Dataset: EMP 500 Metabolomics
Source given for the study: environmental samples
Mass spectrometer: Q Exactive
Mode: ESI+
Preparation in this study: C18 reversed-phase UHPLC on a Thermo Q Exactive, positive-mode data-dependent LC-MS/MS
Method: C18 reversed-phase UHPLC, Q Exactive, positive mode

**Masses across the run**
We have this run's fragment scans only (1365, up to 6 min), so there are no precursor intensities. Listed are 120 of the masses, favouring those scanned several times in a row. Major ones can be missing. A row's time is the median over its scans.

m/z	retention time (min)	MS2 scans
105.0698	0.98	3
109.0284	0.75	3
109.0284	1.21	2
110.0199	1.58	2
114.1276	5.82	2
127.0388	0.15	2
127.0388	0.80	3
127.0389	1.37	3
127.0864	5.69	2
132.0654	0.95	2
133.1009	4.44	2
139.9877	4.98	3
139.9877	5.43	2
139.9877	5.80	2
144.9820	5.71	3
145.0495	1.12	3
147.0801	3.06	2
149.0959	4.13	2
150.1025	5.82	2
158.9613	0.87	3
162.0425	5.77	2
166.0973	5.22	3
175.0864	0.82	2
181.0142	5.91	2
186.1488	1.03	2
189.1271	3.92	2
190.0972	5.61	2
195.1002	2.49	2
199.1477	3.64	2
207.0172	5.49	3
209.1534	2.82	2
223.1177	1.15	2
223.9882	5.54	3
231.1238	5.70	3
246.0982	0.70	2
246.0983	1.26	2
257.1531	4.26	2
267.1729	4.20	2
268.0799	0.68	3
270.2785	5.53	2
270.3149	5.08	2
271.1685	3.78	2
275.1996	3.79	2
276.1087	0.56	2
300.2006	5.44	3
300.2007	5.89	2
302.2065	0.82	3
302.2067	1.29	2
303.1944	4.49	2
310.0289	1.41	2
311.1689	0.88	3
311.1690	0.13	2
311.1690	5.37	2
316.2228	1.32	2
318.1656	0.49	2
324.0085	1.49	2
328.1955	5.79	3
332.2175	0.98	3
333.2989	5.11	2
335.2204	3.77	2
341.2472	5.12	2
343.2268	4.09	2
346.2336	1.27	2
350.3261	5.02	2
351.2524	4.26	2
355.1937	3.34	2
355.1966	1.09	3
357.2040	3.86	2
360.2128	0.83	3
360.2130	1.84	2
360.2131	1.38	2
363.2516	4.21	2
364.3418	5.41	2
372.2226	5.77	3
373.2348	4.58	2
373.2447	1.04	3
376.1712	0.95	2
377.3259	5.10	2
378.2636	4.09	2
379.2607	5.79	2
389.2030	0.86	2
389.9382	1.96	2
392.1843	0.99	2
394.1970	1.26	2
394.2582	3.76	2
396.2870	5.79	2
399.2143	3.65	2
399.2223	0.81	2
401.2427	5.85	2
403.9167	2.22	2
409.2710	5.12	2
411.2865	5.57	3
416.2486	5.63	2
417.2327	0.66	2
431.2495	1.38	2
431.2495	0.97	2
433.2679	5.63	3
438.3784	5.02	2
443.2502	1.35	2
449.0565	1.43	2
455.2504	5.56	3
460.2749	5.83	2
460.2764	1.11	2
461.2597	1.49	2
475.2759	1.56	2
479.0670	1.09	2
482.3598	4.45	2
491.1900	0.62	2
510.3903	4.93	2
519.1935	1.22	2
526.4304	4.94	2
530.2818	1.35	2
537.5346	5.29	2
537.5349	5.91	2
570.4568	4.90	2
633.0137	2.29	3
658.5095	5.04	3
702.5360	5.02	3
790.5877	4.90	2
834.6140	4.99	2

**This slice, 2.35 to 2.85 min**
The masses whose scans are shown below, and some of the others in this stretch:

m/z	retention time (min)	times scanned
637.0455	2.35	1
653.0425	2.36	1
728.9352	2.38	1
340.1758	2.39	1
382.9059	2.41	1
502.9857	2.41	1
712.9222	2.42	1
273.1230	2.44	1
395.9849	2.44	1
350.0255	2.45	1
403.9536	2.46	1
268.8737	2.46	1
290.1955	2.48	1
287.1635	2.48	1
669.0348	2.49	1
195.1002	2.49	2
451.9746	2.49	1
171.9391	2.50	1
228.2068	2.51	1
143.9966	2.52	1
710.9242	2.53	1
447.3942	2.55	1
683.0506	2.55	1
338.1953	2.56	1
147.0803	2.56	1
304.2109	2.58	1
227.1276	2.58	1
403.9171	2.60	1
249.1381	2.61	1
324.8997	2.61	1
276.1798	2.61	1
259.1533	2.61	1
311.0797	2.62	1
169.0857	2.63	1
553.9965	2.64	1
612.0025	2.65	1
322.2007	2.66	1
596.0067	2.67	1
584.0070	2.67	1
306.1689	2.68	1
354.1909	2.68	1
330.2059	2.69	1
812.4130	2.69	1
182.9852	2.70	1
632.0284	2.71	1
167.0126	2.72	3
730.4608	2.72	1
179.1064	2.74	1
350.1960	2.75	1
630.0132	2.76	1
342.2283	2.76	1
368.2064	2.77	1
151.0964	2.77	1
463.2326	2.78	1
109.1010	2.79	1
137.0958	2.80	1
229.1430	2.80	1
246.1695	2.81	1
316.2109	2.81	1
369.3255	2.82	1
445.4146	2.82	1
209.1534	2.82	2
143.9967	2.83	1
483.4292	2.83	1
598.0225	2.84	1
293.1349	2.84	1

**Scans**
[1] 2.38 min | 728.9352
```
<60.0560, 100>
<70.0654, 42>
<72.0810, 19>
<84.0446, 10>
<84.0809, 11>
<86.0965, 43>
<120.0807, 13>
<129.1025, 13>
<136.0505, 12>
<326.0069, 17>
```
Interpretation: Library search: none. Formula: undetermined. Fragments with one fitting formula: 129.1025 C6H13N2O+, 120.0807 C8H10N+, 86.0965 C5H12N+, 84.0809 C5H10N+, 84.0446 C4H6NO+, 72.0810 C4H10N+, 70.0654 C4H8N+. Commonly read as 86.0965 (leucine or isoleucine immonium), 70.0654 (proline immonium), though other structures fit.

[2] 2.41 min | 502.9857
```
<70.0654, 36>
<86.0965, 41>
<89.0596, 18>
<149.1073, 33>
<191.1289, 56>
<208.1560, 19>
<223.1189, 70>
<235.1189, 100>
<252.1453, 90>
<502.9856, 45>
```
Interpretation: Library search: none. Formula: undetermined. Fragments with one fitting formula: 149.1073 C9H13N2+, 89.0596 C4H9O2+, 86.0965 C5H12N+, 70.0654 C4H8N+. Commonly read as 89.0596 (polyethylene glycol unit), 86.0965 (leucine or isoleucine immonium), 70.0654 (proline immonium), though other structures fit.

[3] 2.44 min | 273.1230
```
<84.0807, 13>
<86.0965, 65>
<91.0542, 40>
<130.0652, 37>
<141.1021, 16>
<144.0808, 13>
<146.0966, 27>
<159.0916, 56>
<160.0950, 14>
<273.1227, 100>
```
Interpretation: Best ion formula, uncertain: C15H17N2O3+.
Annotated peaks: 273.1227 C15H17N2O3+ (precursor) | 159.0916 C10H11N2+ (C5H6O3 lost) | 146.0966 C10H12N+ (C5H5NO3 lost) | 144.0808 C10H10N+ (C5H7NO3 lost) | 141.1021 C7H13N2O+ (C8H4O2 lost) | 130.0652 C9H8N+ (C6H9NO3 lost) | 91.0542 C7H7+ (C8H10N2O3 lost) | 86.0965 C5H12N+ (C10H5NO3 lost) | 84.0807 C5H10N+ (C10H7NO3 lost)

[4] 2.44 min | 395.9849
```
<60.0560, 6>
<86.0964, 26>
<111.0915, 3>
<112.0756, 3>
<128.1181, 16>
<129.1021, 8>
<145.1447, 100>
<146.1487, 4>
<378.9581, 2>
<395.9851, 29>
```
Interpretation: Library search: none. Formula: undetermined. Fragments with one fitting formula: 145.1447 C6H17N4+, 86.0964 C5H12N+. Commonly read as 86.0964 (leucine or isoleucine immonium), though other structures fit.

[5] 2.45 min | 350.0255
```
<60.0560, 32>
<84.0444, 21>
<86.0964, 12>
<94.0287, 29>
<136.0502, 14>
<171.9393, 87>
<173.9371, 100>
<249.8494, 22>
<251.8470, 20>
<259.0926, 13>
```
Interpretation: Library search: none. Formula: undetermined. Fragments with one fitting formula: 86.0964 C5H12N+, 84.0444 C4H6NO+. Commonly read as 84.0444 (glutamate or glutamine fragment), though other structures fit.

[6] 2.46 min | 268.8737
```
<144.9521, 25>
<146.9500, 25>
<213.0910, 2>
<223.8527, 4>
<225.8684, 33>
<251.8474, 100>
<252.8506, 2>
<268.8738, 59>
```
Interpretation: Reads as inorganic or metal-containing ion.

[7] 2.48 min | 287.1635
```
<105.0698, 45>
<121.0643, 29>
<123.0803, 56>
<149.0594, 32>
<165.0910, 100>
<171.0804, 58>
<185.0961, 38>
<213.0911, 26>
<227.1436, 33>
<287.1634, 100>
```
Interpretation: Level 4: C18H23O3+.
Annotated peaks: 287.1634 C18H23O3+ (precursor) | 227.1436 C16H19O+ (C2H4O2 lost) | 213.0911 C14H13O2+ (C4H10O lost) | 185.0961 C13H13O+ (C5H10O2 lost) | 171.0804 C12H11O+ (C6H12O2 lost) | 165.0910 C10H13O2+ (C8H10O lost) | 149.0594 C9H9O2+ (C9H14O lost) | 123.0803 C8H11O+ (C10H12O2 lost) | 121.0643 C8H9O+ (C10H14O2 lost) | 105.0698 C8H9+ (C10H14O3 lost)

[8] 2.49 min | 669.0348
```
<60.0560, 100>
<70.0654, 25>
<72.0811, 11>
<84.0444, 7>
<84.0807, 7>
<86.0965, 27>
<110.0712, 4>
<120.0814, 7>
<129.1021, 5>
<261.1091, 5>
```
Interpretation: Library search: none. Formula: undetermined. Fragments with one fitting formula: 120.0814 C8H10N+, 86.0965 C5H12N+, 84.0807 C5H10N+, 84.0444 C4H6NO+, 72.0811 C4H10N+, 70.0654 C4H8N+. Commonly read as 86.0965 (leucine or isoleucine immonium), 70.0654 (proline immonium), though other structures fit.

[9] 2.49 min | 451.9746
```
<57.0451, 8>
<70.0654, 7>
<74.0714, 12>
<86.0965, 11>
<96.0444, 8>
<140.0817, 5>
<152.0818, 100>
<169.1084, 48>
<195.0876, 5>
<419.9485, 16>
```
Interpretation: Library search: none. Formula: undetermined. Mass differences fit CH4O to 419.9485. Fragments with one fitting formula: 86.0965 C5H12N+, 74.0714 C2H8N3+, 70.0654 C4H8N+, 57.0451 C2H5N2+.

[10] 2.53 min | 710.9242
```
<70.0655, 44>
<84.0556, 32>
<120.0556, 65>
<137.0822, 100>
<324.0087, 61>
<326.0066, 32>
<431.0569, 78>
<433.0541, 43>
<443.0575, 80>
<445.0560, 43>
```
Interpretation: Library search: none. Formula: undetermined. Fragments with one fitting formula: 70.0655 C4H8N+. Commonly read as 70.0655 (proline immonium), though other structures fit.

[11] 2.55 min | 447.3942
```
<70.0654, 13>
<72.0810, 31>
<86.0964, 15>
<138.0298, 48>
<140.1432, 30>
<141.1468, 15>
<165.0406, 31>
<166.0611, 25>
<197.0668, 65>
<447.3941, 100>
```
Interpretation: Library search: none. Formula: undetermined. Fragments with one fitting formula: 140.1432 C9H18N+, 86.0964 C5H12N+, 72.0810 C4H10N+, 70.0654 C4H8N+. Commonly read as 86.0964 (leucine or isoleucine immonium), 70.0654 (proline immonium), though other structures fit.

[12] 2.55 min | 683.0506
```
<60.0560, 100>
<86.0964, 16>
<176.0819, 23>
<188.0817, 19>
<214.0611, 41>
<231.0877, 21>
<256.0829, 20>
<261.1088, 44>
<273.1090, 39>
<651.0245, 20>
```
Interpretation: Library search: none. Formula: undetermined. Mass differences fit CH4O to 651.0245. Fragments with one fitting formula: 86.0964 C5H12N+. Commonly read as 86.0964 (leucine or isoleucine immonium), though other structures fit.

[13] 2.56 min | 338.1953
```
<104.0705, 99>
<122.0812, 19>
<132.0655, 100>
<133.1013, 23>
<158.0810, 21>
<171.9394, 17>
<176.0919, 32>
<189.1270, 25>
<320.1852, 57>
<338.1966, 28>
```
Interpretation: Composition C18H28NO5+; not identified further.
Annotated peaks: 338.1966 C18H28NO5+ (precursor) | 320.1852 C18H26NO4+ (H2O lost) | 189.1270 C13H17O+ (C5H11NO4 lost) | 176.0919 C7H14NO4+ (C11H14O lost) | 158.0810 C7H12NO3+ (C11H16O2 lost) | 133.1013 C10H13+ | 132.0655 C5H10NO3+ | 122.0812 C4H12NO3+ | 104.0705 C4H10NO2+

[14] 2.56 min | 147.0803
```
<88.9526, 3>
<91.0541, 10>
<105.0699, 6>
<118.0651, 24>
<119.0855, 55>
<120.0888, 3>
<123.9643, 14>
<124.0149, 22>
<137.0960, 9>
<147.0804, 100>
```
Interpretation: Composition C10H11O+; not identified further.
Candidates for C10H12O2 [M+H-H2O]+, with the chance of each: 4-Isopropylbenzoic acid, CC(C)c1ccc(C(=O)O)cc1 (0.05) | Thymoquinone, CC1=CC(=O)C(C(C)C)=CC1=O (0.03) | 2,4,6-trimethylbenzoic acid, Cc1cc(C)c(C(=O)O)c(C)c1 (0.03) | something else (0.89)
Annotated peaks: 147.0804 C10H11O+ (precursor) | 119.0855 C9H11+ (CO lost) | 105.0699 C8H9+ (C2H2O lost) | 91.0541 C7H7+ (C3H4O lost)

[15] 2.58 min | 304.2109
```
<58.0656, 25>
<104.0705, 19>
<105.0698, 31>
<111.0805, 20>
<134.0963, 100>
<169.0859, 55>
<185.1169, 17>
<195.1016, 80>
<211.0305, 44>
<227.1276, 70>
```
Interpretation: Best ion formula, uncertain: C15H30NO5+.
Annotated peaks: 227.1276 C12H19O4+ | 185.1169 C10H17O3+ (C5H13NO2 lost) | 111.0805 C7H11O+ (C8H19NO4 lost) | 105.0698 C8H9+

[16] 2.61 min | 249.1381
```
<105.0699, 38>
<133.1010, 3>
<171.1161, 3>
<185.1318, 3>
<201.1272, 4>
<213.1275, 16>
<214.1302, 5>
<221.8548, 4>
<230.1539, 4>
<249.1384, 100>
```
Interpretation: Best ion formula, uncertain: C17H17N2+.
Annotated peaks: 249.1384 C17H17N2+ (precursor) | 171.1161 C13H15+ (C4H2N2 lost) | 133.1010 C10H13+ (C7H4N2 lost) | 105.0699 C8H9+ (C9H8N2 lost)

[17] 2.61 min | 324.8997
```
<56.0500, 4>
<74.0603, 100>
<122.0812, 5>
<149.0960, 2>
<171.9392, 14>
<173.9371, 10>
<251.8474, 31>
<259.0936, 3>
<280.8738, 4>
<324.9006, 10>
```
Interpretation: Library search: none. Formula: undetermined. Fragments with one fitting formula: 122.0812 C4H12NO3+, 74.0603 C3H8NO+.

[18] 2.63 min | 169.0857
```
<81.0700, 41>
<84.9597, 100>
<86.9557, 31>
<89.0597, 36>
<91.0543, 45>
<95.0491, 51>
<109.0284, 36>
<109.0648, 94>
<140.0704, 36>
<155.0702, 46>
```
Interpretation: Composition C9H13O3+; not identified further.
Annotated peaks: 155.0702 C8H11O3+ (CH2 lost) | 109.0648 C7H9O+ (C2H4O2 lost) | 109.0284 C6H5O2+ (C3H8O lost) | 95.0491 C6H7O+ (C3H6O2 lost) | 91.0543 C7H7+ (C2H6O3 lost) | 89.0597 C4H9O2+ (C5H4O lost) | 81.0700 C6H9+ (C3H4O3 lost)

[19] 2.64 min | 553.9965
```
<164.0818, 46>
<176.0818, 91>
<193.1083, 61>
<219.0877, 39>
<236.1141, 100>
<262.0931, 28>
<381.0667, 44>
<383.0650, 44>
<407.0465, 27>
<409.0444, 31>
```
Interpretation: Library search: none. Formula: undetermined.

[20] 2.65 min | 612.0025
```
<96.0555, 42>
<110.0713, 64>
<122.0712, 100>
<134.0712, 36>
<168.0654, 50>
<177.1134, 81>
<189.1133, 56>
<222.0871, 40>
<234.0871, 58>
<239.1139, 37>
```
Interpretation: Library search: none. Formula: undetermined.

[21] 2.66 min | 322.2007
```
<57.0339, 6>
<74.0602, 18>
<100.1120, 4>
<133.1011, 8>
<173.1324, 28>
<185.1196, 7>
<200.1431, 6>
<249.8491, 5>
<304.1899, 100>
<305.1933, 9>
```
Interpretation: Likely formula C18H27NO4 ([M+H]+, ion C18H28NO4+). Likely class: Benzene and substituted derivatives.
Annotated peaks: 304.1899 C18H26NO3+ (H2O lost) | 200.1431 C14H18N+ (C4H10O4 lost) | 173.1324 C13H17+ (C5H11NO4 lost) | 133.1011 C10H13+ (C8H15NO4 lost) | 74.0602 C3H8NO+ | 57.0339 C3H5O+

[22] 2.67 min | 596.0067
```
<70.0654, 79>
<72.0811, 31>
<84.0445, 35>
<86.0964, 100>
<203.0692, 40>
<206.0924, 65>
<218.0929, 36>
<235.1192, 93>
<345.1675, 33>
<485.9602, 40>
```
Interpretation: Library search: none. Formula: undetermined. Fragments with one fitting formula: 86.0964 C5H12N+, 84.0445 C4H6NO+, 72.0811 C4H10N+, 70.0654 C4H8N+. Commonly read as 86.0964 (leucine or isoleucine immonium), 84.0445 (glutamate or glutamine fragment), 70.0654 (proline immonium), though other structures fit.

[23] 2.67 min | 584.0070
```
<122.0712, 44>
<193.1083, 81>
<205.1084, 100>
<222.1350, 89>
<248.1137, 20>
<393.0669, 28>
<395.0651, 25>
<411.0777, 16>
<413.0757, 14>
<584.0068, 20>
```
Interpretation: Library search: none. Formula: undetermined.

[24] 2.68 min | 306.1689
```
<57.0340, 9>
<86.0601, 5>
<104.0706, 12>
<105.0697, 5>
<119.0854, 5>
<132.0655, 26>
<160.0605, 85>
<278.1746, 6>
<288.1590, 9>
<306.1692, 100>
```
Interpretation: Formula C17H23NO4 ([M+H]+), rings plus double bonds: 7. No structure assigned.
Annotated peaks: 306.1692 C17H24NO4+ (precursor) | 288.1590 C17H22NO3+ (H2O lost) | 278.1746 C16H24NO3+ (CO lost) | 160.0605 C6H10NO4+ (C11H14 lost) | 132.0655 C5H10NO3+ (C12H14O lost) | 119.0854 C9H11+ (C8H13NO4 lost) | 105.0697 C8H9+ | 104.0706 C4H10NO2+ | 86.0601 C4H8NO+ | 57.0340 C3H5O+

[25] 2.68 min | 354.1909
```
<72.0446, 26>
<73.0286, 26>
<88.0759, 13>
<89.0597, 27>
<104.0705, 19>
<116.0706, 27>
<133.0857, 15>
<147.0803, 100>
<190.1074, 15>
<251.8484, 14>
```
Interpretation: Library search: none. Candidate ion formulas, none certain: C18H28NO6+ 0.68. Assuming C18H28NO6+: fragment formulas: 190.1074 C8H16NO4+, 147.0803 C10H11O+, 133.0857 C6H13O3+, 89.0597 C4H9O2+, 73.0286 C3H5O2+.

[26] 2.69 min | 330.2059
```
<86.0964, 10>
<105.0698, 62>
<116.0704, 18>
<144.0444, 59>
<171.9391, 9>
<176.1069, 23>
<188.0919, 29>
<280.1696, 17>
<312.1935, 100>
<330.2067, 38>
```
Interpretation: Composition C20H28NO3+; not identified further. Likely class: Prenol lipids.
Candidates for C20H27NO3 [M+H]+, with the chance of each: Hetisine, C=C1CC23CC4C5C6(C)CC(O)CC57C(C2C(O)C1C(O)C37)N4C6 (0.15) | Tanwusine, C=C1C2CC3C4N5CC6(C)CC(O)CC47C6C5CC3(C1O)C7C2O (0.07) | C=C1CC23C(O)C4C5C6(C)CC(O)CC57C(C2CC1C(O)C37)N4C6 (0.04) | something else (0.74)
Annotated peaks: 330.2067 C20H28NO3+ (precursor) | 280.1696 C19H22NO+ | 176.1069 C11H14NO+ (C9H14O2 lost) | 144.0444 C9H6NO+ (C11H22O2 lost) | 116.0704 C5H10NO2+ | 105.0698 C8H9+ | 86.0964 C5H12N+

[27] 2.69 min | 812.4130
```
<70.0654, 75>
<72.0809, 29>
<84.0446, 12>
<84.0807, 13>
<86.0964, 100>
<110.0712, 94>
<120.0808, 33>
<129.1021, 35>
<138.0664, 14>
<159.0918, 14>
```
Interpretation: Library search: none. Formula: undetermined. Fragments with one fitting formula: 159.0918 C10H11N2+, 120.0808 C8H10N+, 86.0964 C5H12N+, 84.0807 C5H10N+, 84.0446 C4H6NO+, 72.0809 C4H10N+, 70.0654 C4H8N+. Commonly read as 120.0808 (phenylalanine immonium), 86.0964 (leucine or isoleucine immonium), 70.0654 (proline immonium), though other structures fit.

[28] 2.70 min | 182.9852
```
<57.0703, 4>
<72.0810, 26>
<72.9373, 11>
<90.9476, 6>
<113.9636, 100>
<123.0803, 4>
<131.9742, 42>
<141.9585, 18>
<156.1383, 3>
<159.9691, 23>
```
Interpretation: Likely iron adduct ion: FeC5H7N2O2+.

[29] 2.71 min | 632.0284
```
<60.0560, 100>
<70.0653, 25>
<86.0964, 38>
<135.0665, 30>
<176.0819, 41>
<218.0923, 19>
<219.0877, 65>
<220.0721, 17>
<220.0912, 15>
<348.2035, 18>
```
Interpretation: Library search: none. Formula: undetermined. Fragments with one fitting formula: 86.0964 C5H12N+, 70.0653 C4H8N+. Commonly read as 86.0964 (leucine or isoleucine immonium), 70.0653 (proline immonium), though other structures fit.

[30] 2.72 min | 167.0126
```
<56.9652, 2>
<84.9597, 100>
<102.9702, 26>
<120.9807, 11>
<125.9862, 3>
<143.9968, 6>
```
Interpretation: Reads as inorganic or metal-containing ion.

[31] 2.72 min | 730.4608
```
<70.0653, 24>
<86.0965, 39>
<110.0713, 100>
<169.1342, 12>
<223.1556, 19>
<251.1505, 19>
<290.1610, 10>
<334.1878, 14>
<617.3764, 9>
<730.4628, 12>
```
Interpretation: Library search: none. Formula: undetermined. Fragments with one fitting formula: 169.1342 C9H17N2O+, 86.0965 C5H12N+, 70.0653 C4H8N+. Commonly read as 86.0965 (leucine or isoleucine immonium), 70.0653 (proline immonium), though other structures fit.

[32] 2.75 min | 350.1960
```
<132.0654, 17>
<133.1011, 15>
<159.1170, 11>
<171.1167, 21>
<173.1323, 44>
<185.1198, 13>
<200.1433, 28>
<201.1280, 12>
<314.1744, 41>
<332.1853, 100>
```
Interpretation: Likely formula C19H27NO5 ([M+H]+, ion C19H28NO5+).
Annotated peaks: 332.1853 C19H26NO4+ (H2O lost) | 314.1744 C19H24NO3+ (2 H2O lost) | 201.1280 C14H17O+ (C5H11NO4 lost) | 200.1433 C14H18N+ (C5H10O5 lost) | 185.1198 C13H15N+• | 173.1323 C13H17+ (C6H11NO5 lost) | 171.1167 C13H15+ (C6H13NO5 lost) | 159.1170 C12H15+ (C7H13NO5 lost) | 133.1011 C10H13+ | 132.0654 C5H10NO3+

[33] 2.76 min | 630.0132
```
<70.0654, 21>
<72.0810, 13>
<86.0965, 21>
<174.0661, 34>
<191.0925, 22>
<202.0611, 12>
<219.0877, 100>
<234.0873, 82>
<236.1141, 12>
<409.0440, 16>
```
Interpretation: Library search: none. Formula: undetermined. Fragments with one fitting formula: 86.0965 C5H12N+, 72.0810 C4H10N+, 70.0654 C4H8N+. Commonly read as 86.0965 (leucine or isoleucine immonium), 70.0654 (proline immonium), though other structures fit.

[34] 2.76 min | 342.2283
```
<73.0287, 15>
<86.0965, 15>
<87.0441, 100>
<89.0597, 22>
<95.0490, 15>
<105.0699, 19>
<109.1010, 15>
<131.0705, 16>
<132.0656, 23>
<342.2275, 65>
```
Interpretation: Best ion formula, uncertain: C18H32NO5+.
Annotated peaks: 342.2275 C18H32NO5+ (precursor) | 132.0656 C5H10NO3+ | 131.0705 C6H11O3+ | 109.1010 C8H13+ | 105.0699 C8H9+ | 95.0490 C6H7O+ | 87.0441 C4H7O2+ | 86.0965 C5H12N+ | 73.0287 C3H5O2+

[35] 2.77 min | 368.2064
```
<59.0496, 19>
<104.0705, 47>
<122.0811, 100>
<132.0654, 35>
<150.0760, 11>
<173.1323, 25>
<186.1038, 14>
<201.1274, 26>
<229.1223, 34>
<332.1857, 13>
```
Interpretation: Likely formula C19H29NO6 ([M+H]+, ion C19H30NO6+).
Annotated peaks: 332.1857 C19H26NO4+ (2 H2O lost) | 201.1274 C14H17O+ (C5H13NO5 lost) | 186.1038 C13H14O+• | 173.1323 C13H17+ (C6H13NO6 lost) | 150.0760 C5H12NO4+ | 132.0654 C5H10NO3+ | 122.0811 C4H12NO3+ | 104.0705 C4H10NO2+ | 59.0496 C3H7O+

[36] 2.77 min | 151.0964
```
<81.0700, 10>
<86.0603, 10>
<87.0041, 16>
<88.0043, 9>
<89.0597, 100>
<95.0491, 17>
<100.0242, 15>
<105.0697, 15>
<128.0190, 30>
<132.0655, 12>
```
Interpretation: Tentatively Triethylene glycol, OCCOCCOCCO (C6H14O4, [M+H]+).

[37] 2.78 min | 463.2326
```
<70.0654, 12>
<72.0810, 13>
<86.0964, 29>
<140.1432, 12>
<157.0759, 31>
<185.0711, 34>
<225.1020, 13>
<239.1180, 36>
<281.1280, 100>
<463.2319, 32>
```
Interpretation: Best ion formula, uncertain: C26H31N4O4+.
Annotated peaks: 463.2319 C26H31N4O4+ (precursor) | 281.1280 C17H17N2O2+ (C9H14N2O2 lost) | 239.1180 C15H15N2O+ | 225.1020 C14H13N2O+ | 185.0711 C11H9N2O+ | 157.0759 C10H9N2+ | 140.1432 C9H18N+ | 86.0964 C5H12N+ | 72.0810 C4H10N+ | 70.0654 C4H8N+

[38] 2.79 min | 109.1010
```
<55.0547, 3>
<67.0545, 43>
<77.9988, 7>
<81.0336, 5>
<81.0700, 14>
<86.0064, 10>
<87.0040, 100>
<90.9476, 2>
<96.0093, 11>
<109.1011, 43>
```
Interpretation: Composition C8H13+; not identified further. This scan alone may not settle the call. Some main peaks are unassigned, so the spectrum may be mixed.

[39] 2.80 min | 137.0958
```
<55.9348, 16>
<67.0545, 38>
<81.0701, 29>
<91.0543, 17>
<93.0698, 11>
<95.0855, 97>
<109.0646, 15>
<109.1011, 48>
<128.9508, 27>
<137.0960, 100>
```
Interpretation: Composition C9H13O+; not identified further.
Annotated peaks: 137.0960 C9H13O+ (precursor) | 109.1011 C8H13+ (CO lost) | 109.0646 C7H9O+ (C2H4 lost) | 95.0855 C7H11+ (C2H2O lost) | 93.0698 C7H9+ (C2H4O lost) | 91.0543 C7H7+ (C2H6O lost) | 81.0701 C6H9+ (C3H4O lost) | 67.0545 C5H7+ (C4H6O lost)

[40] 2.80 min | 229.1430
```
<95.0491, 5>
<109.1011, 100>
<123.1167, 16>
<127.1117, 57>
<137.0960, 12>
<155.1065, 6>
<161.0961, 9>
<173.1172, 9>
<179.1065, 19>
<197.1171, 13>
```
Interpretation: Likely formula C12H20O4 ([M+H]+, ion C12H21O4+). Likely class: Keto acids and derivatives.
Annotated peaks: 197.1171 C11H17O3+ (CH4O lost) | 179.1065 C11H15O2+ | 173.1172 C9H17O3+ (C3H4O lost) | 161.0961 C11H13O+ | 155.1065 C9H15O2+ (C3H6O2 lost) | 137.0960 C9H13O+ (C3H8O3 lost) | 127.1117 C8H15O+ (C4H6O3 lost) | 123.1167 C9H15+ (C3H6O4 lost) | 109.1011 C8H13+ (C4H8O4 lost) | 95.0491 C6H7O+ (C6H14O3 lost)

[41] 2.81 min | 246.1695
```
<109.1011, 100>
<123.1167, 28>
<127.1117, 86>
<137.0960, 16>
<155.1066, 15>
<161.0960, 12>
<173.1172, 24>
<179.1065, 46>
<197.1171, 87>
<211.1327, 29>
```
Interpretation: Elutes with scan 40, and the two masses fit one molecule, C12H20O4, as [M+H]+ there and [M+NH4]+ here. The ion is then C12H24NO4+.
Annotated peaks: 211.1327 C12H19O3+ (H2O + NH3 lost) | 197.1171 C11H17O3+ | 179.1065 C11H15O2+ | 173.1172 C9H17O3+ (C3H7NO lost) | 161.0960 C11H13O+ | 155.1066 C9H15O2+ (C3H9NO2 lost) | 137.0960 C9H13O+ | 127.1117 C8H15O+ (C4H9NO3 lost) | 123.1167 C9H15+ (C3H9NO4 lost) | 109.1011 C8H13+ (C4H11NO4 lost)

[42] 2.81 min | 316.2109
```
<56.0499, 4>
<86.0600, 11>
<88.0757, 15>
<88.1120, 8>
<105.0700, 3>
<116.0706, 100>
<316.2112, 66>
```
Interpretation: Best ion formula, uncertain: C16H30NO5+.
Annotated peaks: 316.2112 C16H30NO5+ (precursor) | 116.0706 C5H10NO2+ | 88.1120 C5H14N+ | 88.0757 C4H10NO+ | 86.0600 C4H8NO+

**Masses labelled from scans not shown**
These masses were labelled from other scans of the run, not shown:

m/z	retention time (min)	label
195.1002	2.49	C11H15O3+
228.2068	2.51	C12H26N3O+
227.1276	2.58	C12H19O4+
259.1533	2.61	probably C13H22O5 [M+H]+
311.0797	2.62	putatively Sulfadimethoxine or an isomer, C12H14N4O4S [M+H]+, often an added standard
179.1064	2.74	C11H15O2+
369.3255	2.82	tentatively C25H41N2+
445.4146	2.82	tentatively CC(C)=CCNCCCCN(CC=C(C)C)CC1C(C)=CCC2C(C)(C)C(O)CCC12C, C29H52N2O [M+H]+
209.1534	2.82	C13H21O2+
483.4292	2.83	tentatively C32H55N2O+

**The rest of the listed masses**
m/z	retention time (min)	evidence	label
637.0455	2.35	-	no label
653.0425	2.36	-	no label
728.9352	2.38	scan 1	no label
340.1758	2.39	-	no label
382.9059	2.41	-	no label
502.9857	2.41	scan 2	no label
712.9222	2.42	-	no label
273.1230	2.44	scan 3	tentatively C15H17N2O3+
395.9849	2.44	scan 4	no label
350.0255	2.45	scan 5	no label
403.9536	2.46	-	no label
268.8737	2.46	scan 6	probably an inorganic or metal-containing ion
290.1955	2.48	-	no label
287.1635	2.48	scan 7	C18H23O3+
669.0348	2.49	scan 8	no label
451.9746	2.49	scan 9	no label
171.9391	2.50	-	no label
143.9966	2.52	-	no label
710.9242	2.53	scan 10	no label
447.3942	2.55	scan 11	no label
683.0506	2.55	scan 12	no label
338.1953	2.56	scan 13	C18H28NO5+
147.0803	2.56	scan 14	C10H11O+
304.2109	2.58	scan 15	tentatively C15H30NO5+
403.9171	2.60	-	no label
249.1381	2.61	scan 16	tentatively C17H17N2+
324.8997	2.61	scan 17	no label
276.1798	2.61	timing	probably [M+NH4]+ of the molecule that gives 259.1533 (C13H22O5)
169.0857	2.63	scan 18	C9H13O3+
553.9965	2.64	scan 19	no label
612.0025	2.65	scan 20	no label
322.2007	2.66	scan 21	probably C18H27NO4 [M+H]+
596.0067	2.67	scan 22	no label
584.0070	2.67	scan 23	no label
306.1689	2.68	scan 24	probably C17H23NO4 [M+H]+
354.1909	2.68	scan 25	no label
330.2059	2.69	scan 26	C20H28NO3+
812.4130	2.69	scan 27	no label
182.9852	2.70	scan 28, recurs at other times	probably an iron adduct ion (perhaps background, or a peak's tail)
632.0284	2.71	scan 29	no label
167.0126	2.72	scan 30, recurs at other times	probably an inorganic or metal-containing ion (perhaps background, or a peak's tail)
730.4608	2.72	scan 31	no label
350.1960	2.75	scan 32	probably C19H27NO5 [M+H]+
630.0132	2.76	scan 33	no label
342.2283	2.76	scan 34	tentatively C18H32NO5+
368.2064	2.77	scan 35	probably C19H29NO6 [M+H]+
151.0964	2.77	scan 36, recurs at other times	tentatively Triethylene glycol, C6H14O4 [M+H]+, usually a lab contaminant (perhaps background, or a peak's tail)
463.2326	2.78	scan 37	tentatively C26H31N4O4+
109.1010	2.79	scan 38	probably C8H13+ (the spectrum may be mixed)
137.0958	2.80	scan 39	C9H13O+
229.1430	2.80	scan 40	probably C12H20O4 [M+H]+
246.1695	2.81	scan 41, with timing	probably [M+NH4]+ of the molecule that gives 229.1430 (C12H20O4)
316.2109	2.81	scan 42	tentatively C16H30NO5+
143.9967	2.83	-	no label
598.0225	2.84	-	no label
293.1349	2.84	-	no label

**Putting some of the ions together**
- At 2.61 min, 2 masses probably come from one molecule, C13H22O5: 259.1533 [M+H]+ and 276.1798 [M+NH4]+.
- At 2.80 min, 2 masses probably come from one molecule, C12H20O4: 229.1430 [M+H]+ and 246.1695 [M+NH4]+.